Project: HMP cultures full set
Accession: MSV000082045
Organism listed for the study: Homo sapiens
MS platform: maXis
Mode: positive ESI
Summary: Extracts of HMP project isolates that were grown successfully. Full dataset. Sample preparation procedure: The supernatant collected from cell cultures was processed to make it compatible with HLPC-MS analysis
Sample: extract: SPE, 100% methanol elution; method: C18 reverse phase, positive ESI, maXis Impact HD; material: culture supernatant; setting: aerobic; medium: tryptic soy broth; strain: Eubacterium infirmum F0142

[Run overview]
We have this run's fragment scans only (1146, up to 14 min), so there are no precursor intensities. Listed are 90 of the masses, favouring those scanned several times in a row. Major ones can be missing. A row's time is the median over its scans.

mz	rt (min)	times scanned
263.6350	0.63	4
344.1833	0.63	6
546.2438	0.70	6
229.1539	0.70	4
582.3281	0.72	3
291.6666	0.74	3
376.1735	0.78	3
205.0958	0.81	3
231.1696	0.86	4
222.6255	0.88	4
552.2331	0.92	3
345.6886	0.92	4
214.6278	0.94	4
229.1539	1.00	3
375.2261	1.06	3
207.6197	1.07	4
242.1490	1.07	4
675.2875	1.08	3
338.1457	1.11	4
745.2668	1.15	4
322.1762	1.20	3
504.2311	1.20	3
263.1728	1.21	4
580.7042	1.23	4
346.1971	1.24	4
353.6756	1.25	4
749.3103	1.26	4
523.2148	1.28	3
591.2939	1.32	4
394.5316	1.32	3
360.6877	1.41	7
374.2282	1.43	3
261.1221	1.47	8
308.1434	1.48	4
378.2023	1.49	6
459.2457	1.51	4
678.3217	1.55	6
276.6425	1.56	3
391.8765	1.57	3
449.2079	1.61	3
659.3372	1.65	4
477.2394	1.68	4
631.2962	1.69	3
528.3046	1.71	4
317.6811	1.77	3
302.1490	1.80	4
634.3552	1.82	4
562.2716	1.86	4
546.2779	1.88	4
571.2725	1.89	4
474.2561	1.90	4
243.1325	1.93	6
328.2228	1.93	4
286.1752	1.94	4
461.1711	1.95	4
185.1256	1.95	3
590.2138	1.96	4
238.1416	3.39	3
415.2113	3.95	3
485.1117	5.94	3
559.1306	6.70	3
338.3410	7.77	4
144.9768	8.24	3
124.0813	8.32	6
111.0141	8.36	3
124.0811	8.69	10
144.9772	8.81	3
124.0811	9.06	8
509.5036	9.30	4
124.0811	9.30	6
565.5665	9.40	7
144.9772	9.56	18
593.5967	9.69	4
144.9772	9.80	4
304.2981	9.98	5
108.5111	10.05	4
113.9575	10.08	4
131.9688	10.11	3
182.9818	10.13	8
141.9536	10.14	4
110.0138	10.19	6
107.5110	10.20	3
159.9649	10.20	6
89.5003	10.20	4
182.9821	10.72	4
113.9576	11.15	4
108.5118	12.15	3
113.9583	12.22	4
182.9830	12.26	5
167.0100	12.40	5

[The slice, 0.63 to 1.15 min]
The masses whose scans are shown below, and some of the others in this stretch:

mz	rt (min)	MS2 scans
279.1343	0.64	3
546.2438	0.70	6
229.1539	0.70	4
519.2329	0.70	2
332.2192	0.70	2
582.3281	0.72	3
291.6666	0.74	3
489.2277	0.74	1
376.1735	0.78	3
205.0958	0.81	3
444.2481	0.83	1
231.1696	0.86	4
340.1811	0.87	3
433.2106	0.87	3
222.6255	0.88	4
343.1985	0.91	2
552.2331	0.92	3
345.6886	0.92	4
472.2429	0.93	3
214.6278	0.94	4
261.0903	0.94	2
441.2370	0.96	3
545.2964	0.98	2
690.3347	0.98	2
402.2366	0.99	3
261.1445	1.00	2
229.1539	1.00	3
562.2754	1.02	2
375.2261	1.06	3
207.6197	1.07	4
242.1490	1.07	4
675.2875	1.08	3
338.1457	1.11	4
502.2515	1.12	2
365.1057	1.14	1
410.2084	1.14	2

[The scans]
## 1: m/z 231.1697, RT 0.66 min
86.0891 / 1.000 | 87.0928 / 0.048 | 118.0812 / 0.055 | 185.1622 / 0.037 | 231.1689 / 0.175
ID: The ion is C11H23N2O3+. A better scan would help confirm this. Much of the strong signal is not assigned to this ion.

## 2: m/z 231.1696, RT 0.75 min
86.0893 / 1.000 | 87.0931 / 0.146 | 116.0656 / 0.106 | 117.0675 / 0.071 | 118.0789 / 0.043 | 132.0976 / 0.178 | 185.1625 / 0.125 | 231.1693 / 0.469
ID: The ion is C11H23N2O3+. A better scan would help confirm this. Much of the strong signal is not assigned to this ion.

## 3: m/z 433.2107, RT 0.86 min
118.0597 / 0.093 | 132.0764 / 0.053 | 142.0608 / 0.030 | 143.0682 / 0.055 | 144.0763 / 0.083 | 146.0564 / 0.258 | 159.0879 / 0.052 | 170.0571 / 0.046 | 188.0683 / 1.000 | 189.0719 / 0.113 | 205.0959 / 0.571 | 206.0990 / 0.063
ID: Likely formula C21H28N4O6 ([M+H]+, ion C21H29N4O6+). (p = 0.97).
Peak assignments:
- 205.0959: C11H13N2O2+
- 159.0879: C5H11N4O2+
- 146.0564: C4H8N3O3+
- 144.0763: C5H10N3O2+
- 132.0764: C4H10N3O2+
- 118.0597: C3H8N3O2+

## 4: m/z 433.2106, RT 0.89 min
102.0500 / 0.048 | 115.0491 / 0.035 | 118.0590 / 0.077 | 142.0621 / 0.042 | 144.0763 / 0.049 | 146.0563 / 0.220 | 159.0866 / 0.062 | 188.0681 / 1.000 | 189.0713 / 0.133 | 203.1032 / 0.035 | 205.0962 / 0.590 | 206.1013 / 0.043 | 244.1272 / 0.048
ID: Likely formula C21H28N4O6 ([M+H]+, ion C21H29N4O6+). (p = 0.95).
Peak assignments:
- 244.1272: C10H18N3O4+
- 205.0962: C11H13N2O2+
- 159.0866: C5H11N4O2+
- 146.0563: C4H8N3O3+
- 144.0763: C5H10N3O2+

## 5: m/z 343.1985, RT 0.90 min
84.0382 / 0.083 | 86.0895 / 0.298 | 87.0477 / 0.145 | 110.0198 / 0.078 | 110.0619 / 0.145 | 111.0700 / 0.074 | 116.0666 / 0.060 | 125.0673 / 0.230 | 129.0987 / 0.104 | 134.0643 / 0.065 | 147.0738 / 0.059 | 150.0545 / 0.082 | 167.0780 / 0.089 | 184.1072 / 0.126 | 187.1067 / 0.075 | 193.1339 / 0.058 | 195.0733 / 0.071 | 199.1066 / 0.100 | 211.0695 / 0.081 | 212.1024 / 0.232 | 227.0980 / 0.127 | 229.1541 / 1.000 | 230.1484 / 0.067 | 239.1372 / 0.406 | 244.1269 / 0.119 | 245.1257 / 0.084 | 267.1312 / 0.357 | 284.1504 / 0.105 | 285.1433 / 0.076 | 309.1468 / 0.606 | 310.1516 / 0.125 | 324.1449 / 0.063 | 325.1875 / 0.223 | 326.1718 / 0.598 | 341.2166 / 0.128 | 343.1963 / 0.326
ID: Best ion formula, uncertain: C15H27N4O5+. A better scan would help confirm this. (p = 0.74).
Peak assignments:
- 343.1963: C15H27N4O5+ (precursor)
- 326.1718: C15H24N3O5+ loss of NH3
- 325.1875: C15H25N4O4+ loss of H2O
- 285.1433: C13H21N2O5+ loss of C2H6N2
- 284.1504: C14H22NO5+ loss of CH5N3
- 267.1312: C13H19N2O4+ loss of C2H8N2O
- 244.1269: C10H18N3O4+ loss of C5H9NO
- 239.1372: C12H19N2O3+
- 230.1484: C10H20N3O3+
- 229.1541: C11H21N2O3+
- 212.1024: C9H14N3O3+
- 211.0695: C9H11N2O4+
- 199.1066: C9H15N2O3+
- 195.0733: C4H11N4O5+
- 193.1339: C11H17N2O+
- 187.1067: C8H15N2O3+
- 184.1072: C8H14N3O2+
- 150.0545: C8H8NO2+

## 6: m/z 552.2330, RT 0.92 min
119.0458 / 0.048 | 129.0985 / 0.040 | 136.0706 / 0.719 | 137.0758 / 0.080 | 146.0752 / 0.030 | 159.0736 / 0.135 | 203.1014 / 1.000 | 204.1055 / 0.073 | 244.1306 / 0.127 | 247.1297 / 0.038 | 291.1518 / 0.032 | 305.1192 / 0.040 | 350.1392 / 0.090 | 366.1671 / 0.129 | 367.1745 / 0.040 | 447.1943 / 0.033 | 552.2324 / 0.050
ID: [M+H]+ of C24H33N5O10; a weak lead is CC(NC(=O)C(N)CC(=O)O)C(=O)NC(Cc1ccc(O)cc1)C(=O)N1CCCC1C(=O)NC(CO)C(=O)O or something close to it. (p = 0.52). Likely class: Polypeptides.
Peak assignments:
- 552.2324: C24H34N5O10+ (precursor)
- 350.1392: C21H20NO4+
- 305.1192: C8H21N2O10+
- 203.1014: C8H15N2O4+
- 136.0706: C3H10N3O3+
- 119.0458: C3H7N2O3+

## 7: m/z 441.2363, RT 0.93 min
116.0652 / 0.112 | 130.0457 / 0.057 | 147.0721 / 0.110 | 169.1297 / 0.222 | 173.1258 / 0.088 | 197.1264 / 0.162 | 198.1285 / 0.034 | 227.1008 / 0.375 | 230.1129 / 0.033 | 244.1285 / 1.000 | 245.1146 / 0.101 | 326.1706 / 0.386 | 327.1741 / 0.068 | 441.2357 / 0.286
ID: Likely formula C20H32N4O7 ([M+H]+, ion C20H33N4O7+). A better scan would help confirm this. (p = 0.77).
Peak assignments:
- 441.2357: C20H33N4O7+ (precursor)
- 326.1706: C15H24N3O5+
- 244.1285: C10H18N3O4+
- 227.1008: C10H15N2O4+
- 197.1264: C10H17N2O2+

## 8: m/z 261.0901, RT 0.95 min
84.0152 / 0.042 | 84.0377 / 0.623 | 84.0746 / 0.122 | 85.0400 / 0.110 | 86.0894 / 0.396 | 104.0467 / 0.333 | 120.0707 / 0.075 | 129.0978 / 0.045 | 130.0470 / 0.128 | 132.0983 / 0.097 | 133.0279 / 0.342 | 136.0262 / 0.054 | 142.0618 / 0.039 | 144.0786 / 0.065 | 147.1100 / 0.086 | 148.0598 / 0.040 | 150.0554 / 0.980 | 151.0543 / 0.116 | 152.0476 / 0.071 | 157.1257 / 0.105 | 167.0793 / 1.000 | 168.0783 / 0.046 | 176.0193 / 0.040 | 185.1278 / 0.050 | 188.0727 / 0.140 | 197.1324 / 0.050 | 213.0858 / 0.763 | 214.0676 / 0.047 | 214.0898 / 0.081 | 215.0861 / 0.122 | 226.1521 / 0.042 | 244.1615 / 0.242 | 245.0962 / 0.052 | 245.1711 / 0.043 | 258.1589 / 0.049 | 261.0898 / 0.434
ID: Best ion formula, uncertain: C10H17N2O4S+.

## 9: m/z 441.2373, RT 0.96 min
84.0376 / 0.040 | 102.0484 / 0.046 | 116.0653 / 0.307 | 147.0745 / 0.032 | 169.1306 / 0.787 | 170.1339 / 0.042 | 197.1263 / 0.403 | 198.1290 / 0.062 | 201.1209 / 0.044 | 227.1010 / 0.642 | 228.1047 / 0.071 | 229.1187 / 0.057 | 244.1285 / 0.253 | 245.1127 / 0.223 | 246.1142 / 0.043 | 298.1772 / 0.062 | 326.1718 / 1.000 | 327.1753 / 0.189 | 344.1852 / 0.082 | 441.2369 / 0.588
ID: Likely formula C20H32N4O7 ([M+H]+, ion C20H33N4O7+). (p = 0.97).
Candidates for C20H32N4O7 [M+H]+, with the chance of each:
- CC(C)C(NC(=O)C1CCCN1)C(=O)NC(CCC(=O)O)C(=O)N1CCCC1C(=O)O (in silico) (14%)
- other (86%)
Peak assignments:
- 441.2369: C20H33N4O7+ (precursor)
- 245.1127: C10H17N2O5+
- 244.1285: C10H18N3O4+
- 229.1187: C10H17N2O4+
- 227.1010: C10H15N2O4+
- 197.1263: C10H17N2O2+

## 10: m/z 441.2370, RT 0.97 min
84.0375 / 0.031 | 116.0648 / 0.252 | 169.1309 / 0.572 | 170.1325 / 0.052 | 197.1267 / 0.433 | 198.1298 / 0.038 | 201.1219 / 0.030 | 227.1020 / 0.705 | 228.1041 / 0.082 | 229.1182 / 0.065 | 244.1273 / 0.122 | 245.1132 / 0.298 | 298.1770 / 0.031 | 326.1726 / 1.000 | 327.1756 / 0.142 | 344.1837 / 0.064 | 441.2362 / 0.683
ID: Likely formula C20H32N4O7 ([M+H]+, ion C20H33N4O7+). (p = 0.95).
Candidates for C20H32N4O7 [M+H]+, with the chance of each:
- CC(C)C(NC(=O)C1CCCN1)C(=O)NC(CCC(=O)O)C(=O)N1CCCC1C(=O)O (in silico) (14%)
- other (86%)
Peak assignments:
- 441.2362: C20H33N4O7+ (precursor)
- 245.1132: C10H17N2O5+
- 244.1273: C10H18N3O4+
- 229.1182: C10H17N2O4+
- 227.1020: C10H15N2O4+
- 197.1267: C10H17N2O2+

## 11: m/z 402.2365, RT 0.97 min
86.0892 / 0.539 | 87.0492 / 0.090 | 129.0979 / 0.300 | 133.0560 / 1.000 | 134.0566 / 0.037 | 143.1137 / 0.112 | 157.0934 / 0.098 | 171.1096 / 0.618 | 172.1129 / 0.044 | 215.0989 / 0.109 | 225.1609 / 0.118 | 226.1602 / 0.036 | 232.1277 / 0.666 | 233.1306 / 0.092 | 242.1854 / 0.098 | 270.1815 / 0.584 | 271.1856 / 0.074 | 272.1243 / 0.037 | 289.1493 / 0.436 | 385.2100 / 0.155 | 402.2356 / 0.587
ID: Likely formula C17H31N5O6 ([M+H]+, ion C17H32N5O6+).

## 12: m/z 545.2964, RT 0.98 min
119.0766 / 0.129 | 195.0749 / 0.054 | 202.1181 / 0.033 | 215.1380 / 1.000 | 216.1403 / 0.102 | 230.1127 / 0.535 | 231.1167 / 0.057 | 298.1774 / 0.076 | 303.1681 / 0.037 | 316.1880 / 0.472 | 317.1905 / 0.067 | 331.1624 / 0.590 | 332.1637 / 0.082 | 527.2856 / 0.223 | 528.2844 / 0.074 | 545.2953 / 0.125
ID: Likely formula C23H40N6O9 ([M+H]+, ion C23H41N6O9+). (p = 0.98). Likely class: Carboxylic acids and derivatives.
Candidates for C23H40N6O9 [M+H]+, with the chance of each:
- CC(C)C(NC(=O)C1CCCN1C(=O)C(NC(=O)C(CCC(N)=O)NC(=O)C(N)C(C)O)C(C)O)C(=O)O (in silico) (22%)
- other (78%)
Peak assignments:
- 545.2953: C23H41N6O9+ (precursor)
- 230.1127: C9H16N3O4+
- 215.1380: C10H19N2O3+
- 195.0749: C9H11N2O3+

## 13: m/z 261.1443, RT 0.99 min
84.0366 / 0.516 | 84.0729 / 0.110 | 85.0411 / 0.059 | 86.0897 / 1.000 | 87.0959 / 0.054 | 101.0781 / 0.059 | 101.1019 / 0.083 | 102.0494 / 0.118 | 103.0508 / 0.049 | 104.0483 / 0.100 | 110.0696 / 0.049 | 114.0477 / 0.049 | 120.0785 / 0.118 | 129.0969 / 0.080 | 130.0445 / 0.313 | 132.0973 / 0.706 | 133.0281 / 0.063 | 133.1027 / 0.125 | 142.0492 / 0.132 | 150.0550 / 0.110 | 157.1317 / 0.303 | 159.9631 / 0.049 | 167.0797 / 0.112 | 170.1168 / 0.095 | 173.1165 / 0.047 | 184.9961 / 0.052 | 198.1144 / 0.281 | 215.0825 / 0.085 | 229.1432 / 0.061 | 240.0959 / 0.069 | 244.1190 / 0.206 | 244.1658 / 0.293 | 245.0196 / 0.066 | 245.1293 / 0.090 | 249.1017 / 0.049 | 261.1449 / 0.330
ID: The ion is C11H21N2O5+. A better scan would help confirm this. Much of the strong signal is not assigned to this ion.

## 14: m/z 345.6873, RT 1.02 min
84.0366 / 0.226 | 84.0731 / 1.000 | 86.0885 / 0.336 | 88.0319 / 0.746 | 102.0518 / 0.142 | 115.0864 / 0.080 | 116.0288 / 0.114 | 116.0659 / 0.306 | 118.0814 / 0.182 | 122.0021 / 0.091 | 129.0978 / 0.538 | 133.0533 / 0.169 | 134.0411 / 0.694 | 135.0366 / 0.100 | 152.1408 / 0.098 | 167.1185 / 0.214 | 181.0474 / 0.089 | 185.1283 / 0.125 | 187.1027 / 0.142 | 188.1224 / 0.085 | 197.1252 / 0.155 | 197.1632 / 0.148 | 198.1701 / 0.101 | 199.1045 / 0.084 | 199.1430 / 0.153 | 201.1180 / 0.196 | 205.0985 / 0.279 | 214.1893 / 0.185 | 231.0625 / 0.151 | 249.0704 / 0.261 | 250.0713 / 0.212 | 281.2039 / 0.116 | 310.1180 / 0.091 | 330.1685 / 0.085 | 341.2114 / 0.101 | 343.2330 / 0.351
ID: Small ions: 115.0864 C5H11N2O+.

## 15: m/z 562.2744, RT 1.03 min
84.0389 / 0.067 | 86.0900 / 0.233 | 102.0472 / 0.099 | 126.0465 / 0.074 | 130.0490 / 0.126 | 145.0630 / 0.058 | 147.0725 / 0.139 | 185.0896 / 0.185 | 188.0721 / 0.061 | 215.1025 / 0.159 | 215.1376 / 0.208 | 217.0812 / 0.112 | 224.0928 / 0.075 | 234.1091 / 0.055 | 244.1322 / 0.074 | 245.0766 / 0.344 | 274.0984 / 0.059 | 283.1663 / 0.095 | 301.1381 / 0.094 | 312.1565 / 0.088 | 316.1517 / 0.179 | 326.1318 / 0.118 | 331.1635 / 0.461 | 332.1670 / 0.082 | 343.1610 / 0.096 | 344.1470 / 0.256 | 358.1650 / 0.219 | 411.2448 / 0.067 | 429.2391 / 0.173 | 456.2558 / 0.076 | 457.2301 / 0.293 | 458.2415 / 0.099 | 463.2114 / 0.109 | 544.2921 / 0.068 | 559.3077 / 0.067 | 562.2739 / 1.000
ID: Small ions: 130.0490 C5H8NO3+.

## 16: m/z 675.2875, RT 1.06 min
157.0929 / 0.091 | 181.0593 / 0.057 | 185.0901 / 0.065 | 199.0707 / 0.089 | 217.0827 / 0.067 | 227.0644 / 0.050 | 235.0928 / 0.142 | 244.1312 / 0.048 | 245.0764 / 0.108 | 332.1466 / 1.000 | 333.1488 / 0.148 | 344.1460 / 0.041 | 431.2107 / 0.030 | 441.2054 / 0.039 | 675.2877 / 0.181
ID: Likely formula C27H42N6O14 ([M+H]+, ion C27H43N6O14+). (p = 0.96). Likely class: Polypeptides.
Candidates for C27H42N6O14 [M+H]+, with the chance of each:
- CC(C)C(NC(=O)C(CC(=O)O)NC(=O)C(N)CCC(=O)O)C(=O)N1CCCC1C(=O)NC(CO)C(=O)NC(CCC(=O)O)C(=O)O (in silico) (11%)
- CC(C)C(NC(=O)C(CCC(=O)O)NC(=O)C(N)CC(=O)O)C(=O)N1CCCC1C(=O)NC(CO)C(=O)NC(CCC(=O)O)C(=O)O (in silico) (4%)
- other (85%)
Peak assignments:
- 675.2877: C27H43N6O14+ (precursor)
- 181.0593: C8H9N2O3+

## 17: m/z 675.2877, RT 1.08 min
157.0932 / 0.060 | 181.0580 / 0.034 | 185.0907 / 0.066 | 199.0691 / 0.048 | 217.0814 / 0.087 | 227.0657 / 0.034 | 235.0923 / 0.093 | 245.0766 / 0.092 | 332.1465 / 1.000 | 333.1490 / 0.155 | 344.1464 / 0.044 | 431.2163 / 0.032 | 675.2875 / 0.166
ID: Likely formula C27H42N6O14 ([M+H]+, ion C27H43N6O14+). (p = 0.96). Likely class: Polypeptides.
Candidates for C27H42N6O14 [M+H]+, with the chance of each:
- CC(C)C(NC(=O)C(CC(=O)O)NC(=O)C(N)CCC(=O)O)C(=O)N1CCCC1C(=O)NC(CO)C(=O)NC(CCC(=O)O)C(=O)O (in silico) (11%)
- CC(C)C(NC(=O)C(CCC(=O)O)NC(=O)C(N)CC(=O)O)C(=O)N1CCCC1C(=O)NC(CO)C(=O)NC(CCC(=O)O)C(=O)O (in silico) (4%)
- other (85%)
Peak assignments:
- 675.2875: C27H43N6O14+ (precursor)
- 185.0907: C8H13N2O3+

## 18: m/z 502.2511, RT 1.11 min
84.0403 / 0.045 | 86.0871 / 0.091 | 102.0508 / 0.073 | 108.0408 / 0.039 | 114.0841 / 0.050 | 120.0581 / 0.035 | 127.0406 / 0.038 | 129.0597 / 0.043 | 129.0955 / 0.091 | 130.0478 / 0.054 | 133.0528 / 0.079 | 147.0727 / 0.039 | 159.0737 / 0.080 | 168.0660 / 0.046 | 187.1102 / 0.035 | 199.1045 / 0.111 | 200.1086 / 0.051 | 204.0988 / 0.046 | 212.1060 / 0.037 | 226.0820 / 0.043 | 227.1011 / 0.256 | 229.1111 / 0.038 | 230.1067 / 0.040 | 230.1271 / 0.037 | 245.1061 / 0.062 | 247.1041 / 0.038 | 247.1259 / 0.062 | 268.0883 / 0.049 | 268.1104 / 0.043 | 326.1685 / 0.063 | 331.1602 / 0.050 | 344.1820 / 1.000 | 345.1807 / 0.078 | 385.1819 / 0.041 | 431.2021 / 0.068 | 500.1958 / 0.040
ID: Best ion formula, uncertain: C21H36N5O9+. The call may need more than this one scan. (p = 0.65).
Peak assignments:
- 431.2021: C19H31N2O9+ loss of C2H5N3
- 345.1807: C19H25N2O4+
- 331.1602: C13H23N4O6+
- 268.0883: C6H14N5O7+
- 245.1061: C17H13N2+
- 227.1011: C10H15N2O4+
- 226.0820: C9H12N3O4+
- 199.1045: C4H15N4O5+
- 168.0660: C8H10NO3+

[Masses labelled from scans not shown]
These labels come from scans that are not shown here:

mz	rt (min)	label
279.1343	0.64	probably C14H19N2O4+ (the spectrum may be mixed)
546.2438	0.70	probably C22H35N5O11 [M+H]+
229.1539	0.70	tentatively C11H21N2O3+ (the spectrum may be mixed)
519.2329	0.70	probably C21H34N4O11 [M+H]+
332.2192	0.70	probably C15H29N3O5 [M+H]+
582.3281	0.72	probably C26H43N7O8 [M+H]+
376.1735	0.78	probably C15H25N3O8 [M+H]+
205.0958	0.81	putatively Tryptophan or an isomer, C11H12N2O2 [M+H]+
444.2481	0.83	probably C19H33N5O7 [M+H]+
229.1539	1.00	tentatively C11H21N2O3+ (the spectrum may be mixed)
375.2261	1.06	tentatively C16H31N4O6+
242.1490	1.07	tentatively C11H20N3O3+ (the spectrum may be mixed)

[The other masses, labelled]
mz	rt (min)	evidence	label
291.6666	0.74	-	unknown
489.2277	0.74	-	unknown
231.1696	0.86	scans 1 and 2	probably C11H23N2O3+ (the spectrum may be mixed)
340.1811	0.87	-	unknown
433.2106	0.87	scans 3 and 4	probably C21H28N4O6 [M+H]+
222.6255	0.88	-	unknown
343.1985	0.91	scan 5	tentatively C15H27N4O5+
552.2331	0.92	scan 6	tentatively CC(NC(=O)C(N)CC(=O)O)C(=O)NC(Cc1ccc(O)cc1)C(=O)N1CCCC1C(=O)NC(CO)C(=O)O or an isomer, C24H33N5O10 [M+H]+
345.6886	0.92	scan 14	unknown
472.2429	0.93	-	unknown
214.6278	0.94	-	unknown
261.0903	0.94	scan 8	tentatively C10H17N2O4S+
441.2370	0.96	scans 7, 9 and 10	probably C20H32N4O7 [M+H]+
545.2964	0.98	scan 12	probably C23H40N6O9 [M+H]+
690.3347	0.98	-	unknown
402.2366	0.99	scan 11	probably C17H31N5O6 [M+H]+
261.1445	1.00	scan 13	probably C11H21N2O5+ (the spectrum may be mixed)
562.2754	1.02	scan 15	unknown
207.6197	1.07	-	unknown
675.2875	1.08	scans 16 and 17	probably C27H42N6O14 [M+H]+
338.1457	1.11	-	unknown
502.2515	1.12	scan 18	tentatively C21H36N5O9+
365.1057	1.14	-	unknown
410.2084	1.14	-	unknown